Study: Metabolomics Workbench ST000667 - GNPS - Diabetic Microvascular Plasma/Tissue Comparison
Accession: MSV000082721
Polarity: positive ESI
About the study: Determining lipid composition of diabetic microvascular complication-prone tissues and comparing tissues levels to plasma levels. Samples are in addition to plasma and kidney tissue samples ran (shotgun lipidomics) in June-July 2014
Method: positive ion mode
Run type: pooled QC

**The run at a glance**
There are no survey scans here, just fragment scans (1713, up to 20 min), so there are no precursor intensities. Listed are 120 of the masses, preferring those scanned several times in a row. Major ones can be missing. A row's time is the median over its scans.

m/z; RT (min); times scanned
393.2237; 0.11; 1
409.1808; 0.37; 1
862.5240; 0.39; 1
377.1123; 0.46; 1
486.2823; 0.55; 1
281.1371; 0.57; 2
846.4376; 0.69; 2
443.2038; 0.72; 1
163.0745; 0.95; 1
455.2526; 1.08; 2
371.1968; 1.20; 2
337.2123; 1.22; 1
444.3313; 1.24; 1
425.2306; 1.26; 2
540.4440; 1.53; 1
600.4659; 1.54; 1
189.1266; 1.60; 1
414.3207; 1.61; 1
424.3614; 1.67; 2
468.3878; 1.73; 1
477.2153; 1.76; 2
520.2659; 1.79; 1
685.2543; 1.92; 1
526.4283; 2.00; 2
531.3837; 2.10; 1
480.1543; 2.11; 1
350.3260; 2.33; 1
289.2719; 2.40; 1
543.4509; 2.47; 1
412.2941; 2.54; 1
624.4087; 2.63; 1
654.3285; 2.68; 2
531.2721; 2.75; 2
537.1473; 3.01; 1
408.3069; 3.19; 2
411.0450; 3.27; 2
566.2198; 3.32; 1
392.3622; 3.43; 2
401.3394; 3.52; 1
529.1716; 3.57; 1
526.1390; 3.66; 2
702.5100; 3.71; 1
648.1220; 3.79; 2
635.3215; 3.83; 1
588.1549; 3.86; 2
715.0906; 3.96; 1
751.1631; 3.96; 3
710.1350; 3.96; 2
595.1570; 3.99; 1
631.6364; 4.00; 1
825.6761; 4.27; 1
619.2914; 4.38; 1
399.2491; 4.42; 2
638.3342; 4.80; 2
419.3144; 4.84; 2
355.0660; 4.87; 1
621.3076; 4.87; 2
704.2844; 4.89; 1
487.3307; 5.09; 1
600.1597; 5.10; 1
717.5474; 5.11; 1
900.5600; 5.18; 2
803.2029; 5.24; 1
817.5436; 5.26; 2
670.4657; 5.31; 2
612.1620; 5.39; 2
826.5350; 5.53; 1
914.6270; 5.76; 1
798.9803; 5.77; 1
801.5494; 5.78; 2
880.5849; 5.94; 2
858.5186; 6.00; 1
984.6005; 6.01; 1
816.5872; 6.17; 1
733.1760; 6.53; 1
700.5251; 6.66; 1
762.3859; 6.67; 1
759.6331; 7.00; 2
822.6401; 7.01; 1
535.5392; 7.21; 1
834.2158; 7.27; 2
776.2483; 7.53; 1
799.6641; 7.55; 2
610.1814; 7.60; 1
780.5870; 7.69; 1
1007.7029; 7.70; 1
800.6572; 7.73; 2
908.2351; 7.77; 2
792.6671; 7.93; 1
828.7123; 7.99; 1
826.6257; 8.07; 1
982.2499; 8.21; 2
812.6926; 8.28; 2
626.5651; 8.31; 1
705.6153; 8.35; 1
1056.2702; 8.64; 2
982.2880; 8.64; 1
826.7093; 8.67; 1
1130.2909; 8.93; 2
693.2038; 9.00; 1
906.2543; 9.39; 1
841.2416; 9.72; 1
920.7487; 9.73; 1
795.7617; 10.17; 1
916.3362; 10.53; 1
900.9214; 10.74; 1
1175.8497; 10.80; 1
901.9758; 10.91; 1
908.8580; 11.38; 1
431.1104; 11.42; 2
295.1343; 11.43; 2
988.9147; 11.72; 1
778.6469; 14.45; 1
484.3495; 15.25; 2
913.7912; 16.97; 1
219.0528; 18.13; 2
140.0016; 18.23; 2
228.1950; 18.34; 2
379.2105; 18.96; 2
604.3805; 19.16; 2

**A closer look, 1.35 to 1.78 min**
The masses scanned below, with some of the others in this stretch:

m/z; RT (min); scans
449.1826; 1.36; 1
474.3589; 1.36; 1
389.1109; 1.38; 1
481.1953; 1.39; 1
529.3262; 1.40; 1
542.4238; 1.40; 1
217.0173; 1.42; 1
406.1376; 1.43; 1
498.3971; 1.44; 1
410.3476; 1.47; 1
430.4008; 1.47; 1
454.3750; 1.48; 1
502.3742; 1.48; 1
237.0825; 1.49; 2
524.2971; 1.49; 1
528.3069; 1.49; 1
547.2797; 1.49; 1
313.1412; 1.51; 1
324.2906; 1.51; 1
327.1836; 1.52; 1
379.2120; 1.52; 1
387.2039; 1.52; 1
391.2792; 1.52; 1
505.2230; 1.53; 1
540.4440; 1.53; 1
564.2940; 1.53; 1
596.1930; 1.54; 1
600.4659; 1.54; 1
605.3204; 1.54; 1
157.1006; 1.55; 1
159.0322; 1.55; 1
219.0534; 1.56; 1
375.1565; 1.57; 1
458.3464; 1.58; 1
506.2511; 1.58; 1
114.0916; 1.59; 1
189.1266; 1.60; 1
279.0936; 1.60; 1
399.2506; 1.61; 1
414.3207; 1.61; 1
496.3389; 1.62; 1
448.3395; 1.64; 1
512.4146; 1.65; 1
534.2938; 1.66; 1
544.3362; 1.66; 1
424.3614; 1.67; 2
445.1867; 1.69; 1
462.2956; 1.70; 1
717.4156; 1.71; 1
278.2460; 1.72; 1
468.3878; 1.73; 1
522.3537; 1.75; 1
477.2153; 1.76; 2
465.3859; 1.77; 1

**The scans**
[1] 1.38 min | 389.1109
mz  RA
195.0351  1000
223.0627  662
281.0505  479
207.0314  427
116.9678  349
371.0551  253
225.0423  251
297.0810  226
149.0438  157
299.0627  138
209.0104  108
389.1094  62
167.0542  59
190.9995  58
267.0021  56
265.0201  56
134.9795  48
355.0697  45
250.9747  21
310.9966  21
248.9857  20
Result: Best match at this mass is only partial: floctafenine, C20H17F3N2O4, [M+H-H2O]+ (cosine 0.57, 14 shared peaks).

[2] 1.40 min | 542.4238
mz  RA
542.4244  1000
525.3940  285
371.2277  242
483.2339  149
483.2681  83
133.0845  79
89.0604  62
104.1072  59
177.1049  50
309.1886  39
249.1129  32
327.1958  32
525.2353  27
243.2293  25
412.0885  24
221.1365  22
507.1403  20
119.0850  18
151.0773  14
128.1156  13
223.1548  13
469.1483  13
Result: Ion formula probably C27H60NO9+.

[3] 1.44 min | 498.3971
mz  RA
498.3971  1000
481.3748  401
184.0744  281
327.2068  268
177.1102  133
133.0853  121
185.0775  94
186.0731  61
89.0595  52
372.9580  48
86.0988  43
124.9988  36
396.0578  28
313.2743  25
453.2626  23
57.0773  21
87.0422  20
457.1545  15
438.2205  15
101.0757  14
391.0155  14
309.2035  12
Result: Mass differences fit NH3 to 481.3748. Fragments with one fitting formula: 89.0595 C4H9O2+.

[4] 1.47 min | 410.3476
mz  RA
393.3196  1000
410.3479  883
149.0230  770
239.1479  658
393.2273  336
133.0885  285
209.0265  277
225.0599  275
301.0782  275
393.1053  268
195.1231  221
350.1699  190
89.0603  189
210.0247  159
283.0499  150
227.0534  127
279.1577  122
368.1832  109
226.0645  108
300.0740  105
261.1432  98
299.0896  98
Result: Composition C21H48NO6+; not identified further. A better scan would help confirm this.

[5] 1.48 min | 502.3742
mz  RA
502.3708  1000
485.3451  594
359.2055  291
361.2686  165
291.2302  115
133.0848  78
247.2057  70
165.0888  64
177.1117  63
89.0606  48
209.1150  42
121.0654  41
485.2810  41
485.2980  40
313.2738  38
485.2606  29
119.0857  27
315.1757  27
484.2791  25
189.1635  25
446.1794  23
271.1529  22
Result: C27H52NO7+; most likely C27H48O7 as [M+NH4]+. No structure assigned. (p = 0.88). Class: Benzene and substituted derivatives.
Annotated peaks: 119.0857 = C9H11+ | 121.0654 = C8H9O+ | 189.1635 = C14H21+ | 247.2057 = C17H27O+ | 313.2738 = C19H37O3+ | 359.2055 = C18H31O7+ | 485.3451 = C27H49O7+ | 502.3708 = precursor
Candidates for C27H48O7 [M+NH4]+, with the chance of each: CCCCCCC(C)(C)c1ccc(OCCOCCOCCOCCOCCOCCO)cc1: 0.13 | CCCCCCCCCc1ccc(OCCOCCOCCOCCOCCOCCO)cc1: 0.12 | none of these: 0.75

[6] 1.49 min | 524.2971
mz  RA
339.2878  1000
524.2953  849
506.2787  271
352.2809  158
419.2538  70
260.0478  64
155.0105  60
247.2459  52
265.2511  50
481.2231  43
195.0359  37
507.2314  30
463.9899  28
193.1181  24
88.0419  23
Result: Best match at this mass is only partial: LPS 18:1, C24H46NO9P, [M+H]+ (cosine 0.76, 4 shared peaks).

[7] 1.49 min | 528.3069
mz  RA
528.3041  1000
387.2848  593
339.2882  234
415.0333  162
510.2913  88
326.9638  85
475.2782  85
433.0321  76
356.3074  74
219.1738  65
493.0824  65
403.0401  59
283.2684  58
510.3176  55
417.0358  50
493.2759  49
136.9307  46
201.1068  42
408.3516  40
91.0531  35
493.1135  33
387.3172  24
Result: Composition C27H47NO7P+; not identified further. A better scan would help confirm this.

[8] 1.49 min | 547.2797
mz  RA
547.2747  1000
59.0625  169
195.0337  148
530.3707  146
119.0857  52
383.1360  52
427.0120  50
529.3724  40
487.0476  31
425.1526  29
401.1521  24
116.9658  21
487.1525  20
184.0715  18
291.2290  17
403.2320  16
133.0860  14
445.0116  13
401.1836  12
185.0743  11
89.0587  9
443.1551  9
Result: Fragments with one fitting formula: 119.0857 C9H11+, 89.0587 C4H9O2+.

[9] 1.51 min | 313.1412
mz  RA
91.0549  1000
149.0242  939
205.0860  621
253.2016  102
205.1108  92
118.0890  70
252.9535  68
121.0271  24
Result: Likely Benzyl butyl phthalate, CCCCOC(=O)c1ccccc1C(=O)OCc1ccccc1 or a close isomer (C19H20O4, [M+H]+). (p = 0.80). Class: Benzene and substituted derivatives.
Annotated peaks: 91.0549 = C7H7+ | 149.0242 = C8H5O3+ | 205.0860 = C12H13O3+
Candidates for C19H20O4 [M+H]+, with the chance of each: Benzyl butyl phthalate, CCCCOC(=O)c1ccccc1C(=O)OCc1ccccc1: 0.44 | none of these: 0.56

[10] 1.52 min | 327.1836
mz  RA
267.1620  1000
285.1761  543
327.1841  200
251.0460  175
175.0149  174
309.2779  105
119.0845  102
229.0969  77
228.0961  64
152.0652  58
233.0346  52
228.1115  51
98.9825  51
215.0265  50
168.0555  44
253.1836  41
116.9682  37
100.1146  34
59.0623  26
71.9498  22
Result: Reads as metal adduct ion. (p = 0.59)

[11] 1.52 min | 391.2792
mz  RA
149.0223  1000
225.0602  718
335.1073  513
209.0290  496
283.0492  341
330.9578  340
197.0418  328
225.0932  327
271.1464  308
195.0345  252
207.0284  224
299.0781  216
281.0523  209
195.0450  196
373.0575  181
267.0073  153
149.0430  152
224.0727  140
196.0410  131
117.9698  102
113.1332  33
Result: Composition C24H39O4+; not identified further. A better scan would help confirm this. Some main peaks are unassigned, so the spectrum may be mixed.

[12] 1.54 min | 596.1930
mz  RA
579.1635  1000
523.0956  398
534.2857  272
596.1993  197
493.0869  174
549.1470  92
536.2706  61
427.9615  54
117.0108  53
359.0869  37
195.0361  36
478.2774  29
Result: Formula candidates: C37H30N3O3S+ 0.11.

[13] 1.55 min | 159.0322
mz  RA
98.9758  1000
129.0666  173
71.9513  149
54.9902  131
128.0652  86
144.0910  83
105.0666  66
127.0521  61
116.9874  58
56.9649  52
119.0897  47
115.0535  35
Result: Reads as inorganic or metal-containing ion. (p = 0.80)

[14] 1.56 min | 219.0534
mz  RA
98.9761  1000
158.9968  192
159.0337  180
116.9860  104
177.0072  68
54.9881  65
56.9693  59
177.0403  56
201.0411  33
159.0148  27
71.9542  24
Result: Reads as metal adduct ion. (p = 0.60)

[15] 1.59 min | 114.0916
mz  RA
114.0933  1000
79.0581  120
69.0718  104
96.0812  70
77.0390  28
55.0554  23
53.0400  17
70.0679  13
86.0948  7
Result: Mass differences fit H2O to 96.0812, CH3NO to 69.0718. Fragments with one fitting formula: 96.0812 C6H10N+.

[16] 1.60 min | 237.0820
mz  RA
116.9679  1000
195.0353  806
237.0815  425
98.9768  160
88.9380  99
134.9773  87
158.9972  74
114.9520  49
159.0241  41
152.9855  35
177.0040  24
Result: Reads as inorganic or metal-containing ion. (p = 0.93)

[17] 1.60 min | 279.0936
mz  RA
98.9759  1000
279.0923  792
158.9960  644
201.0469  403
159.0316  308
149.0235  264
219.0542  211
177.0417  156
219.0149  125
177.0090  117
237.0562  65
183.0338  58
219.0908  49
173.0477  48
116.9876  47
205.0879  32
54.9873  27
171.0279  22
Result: Composition C18H16OP+; not identified further. Some main peaks are unassigned, so the spectrum may be mixed.

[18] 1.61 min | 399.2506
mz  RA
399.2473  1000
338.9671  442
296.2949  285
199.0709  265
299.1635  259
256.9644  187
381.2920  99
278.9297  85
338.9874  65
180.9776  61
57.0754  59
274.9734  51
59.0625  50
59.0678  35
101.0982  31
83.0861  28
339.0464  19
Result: Ion formula probably C18H40O7P+. A better scan would help confirm this.

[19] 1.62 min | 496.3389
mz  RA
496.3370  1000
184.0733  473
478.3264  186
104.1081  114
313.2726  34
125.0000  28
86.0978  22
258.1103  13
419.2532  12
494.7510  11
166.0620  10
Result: lysophosphatidylcholine; LPC 16:0; C24H50NO7P; [M+H]+.
Annotated peaks: 125.0000 = C2H6O4P+ | 184.0733 = C5H15NO4P+ | 313.2726 = C19H37O3+ | 478.3264 = C24H49NO6P+ | 496.3370 = precursor

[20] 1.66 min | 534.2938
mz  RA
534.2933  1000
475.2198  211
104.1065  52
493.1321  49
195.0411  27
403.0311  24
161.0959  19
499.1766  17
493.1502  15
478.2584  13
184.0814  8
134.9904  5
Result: Appears at about the same time as scan 19, and together they fit one molecule, C24H50NO7P, as [M+H]+ there and [M+K]+ here. So this ion is probably C24H50KNO7P+.
Annotated peaks: 104.1065 = C5H14NO+ | 161.0959 = C11H13O+ | 475.2198 = C21H41KO7P+ | 534.2933 = precursor

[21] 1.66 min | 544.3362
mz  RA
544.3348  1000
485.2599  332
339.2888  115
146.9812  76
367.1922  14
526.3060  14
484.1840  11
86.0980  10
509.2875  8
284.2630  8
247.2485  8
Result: Composition C26H52NNaO7P+; not identified further. A better scan would help confirm this.

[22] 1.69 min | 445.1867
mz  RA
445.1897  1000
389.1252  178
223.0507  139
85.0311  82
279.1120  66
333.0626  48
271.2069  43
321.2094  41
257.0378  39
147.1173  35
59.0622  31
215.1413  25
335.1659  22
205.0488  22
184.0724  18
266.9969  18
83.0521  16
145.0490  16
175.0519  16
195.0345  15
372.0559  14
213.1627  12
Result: Mass differences fit C4H8 to 389.1252. Fragments with one fitting formula: 147.1173 C11H15+.

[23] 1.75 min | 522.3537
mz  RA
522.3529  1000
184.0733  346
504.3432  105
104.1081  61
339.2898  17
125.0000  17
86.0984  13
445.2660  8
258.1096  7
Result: Fragments are those of a lysophosphatidylcholine. Mass fits LPC 18:1, C26H52NO7P, as [M+H]+.
Annotated peaks: 125.0000 = C2H6O4P+ | 184.0733 = C5H15NO4P+ | 339.2898 = C21H39O3+ | 504.3432 = C26H51NO6P+ | 522.3529 = precursor

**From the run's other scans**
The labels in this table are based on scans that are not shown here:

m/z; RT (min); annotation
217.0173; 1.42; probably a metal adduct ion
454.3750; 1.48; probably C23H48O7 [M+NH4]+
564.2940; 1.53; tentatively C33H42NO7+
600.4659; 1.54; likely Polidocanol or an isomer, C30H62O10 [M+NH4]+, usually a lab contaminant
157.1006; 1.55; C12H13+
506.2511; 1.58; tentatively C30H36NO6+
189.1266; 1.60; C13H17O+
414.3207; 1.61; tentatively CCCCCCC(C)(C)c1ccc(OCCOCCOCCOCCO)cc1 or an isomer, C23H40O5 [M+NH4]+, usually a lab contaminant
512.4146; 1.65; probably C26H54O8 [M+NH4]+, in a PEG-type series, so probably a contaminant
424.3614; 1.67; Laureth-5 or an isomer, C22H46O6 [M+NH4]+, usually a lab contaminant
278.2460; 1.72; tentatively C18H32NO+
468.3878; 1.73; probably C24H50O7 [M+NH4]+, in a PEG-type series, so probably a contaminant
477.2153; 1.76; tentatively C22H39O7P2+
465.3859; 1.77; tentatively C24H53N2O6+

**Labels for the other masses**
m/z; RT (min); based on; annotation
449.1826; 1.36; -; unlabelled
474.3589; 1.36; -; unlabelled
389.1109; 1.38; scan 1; unlabelled
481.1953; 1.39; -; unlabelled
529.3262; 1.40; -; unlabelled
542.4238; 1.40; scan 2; tentatively C27H60NO9+
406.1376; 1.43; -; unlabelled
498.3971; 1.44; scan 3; unlabelled
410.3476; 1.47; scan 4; probably C21H48NO6+
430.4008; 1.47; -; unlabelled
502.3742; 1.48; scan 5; probably C27H48O7 [M+NH4]+
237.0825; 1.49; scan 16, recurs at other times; probably an inorganic or metal-containing ion (perhaps background, or a peak's tail)
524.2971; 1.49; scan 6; unlabelled
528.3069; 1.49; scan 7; probably C27H47NO7P+
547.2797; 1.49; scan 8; unlabelled
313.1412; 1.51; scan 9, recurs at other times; likely Benzyl butyl phthalate or an isomer, C19H20O4 [M+H]+, usually a lab contaminant (perhaps background, or a peak's tail)
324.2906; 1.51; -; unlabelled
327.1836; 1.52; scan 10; probably a metal adduct ion
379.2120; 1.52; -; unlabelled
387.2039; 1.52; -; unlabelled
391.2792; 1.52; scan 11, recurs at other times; probably C24H39O4+ (the spectrum may be mixed) (perhaps background, or a peak's tail)
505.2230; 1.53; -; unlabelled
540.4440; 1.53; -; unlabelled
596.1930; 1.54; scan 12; unlabelled
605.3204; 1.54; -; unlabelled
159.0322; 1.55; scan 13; probably an inorganic or metal-containing ion
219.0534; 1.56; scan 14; probably a metal adduct ion
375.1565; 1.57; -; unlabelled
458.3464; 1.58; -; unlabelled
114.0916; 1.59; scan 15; unlabelled
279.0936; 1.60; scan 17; probably C18H16OP+ (the spectrum may be mixed)
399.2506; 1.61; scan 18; tentatively C18H40O7P+
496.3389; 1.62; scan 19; LPC 16:0, C24H50NO7P [M+H]+
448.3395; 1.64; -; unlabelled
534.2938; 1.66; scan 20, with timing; probably [M+K]+ of the molecule that gives 496.3389 (LPC 16:0)
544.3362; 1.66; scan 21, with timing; probably [M+Na]+ of the molecule that gives 522.3537 (LPC 18:1)
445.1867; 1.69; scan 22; unlabelled
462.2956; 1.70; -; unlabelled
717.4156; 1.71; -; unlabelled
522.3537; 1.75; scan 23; LPC 18:1, C26H52NO7P [M+H]+

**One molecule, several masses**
- At 1.62 min, 2 masses probably come from one molecule, LPC 16:0 (C24H50NO7P): 496.3389 [M+H]+ and 534.2938 [M+K]+.
- At 1.75 min, 2 masses probably come from one molecule, LPC 18:1 (C26H52NO7P): 522.3537 [M+H]+ and 544.3362 [M+Na]+.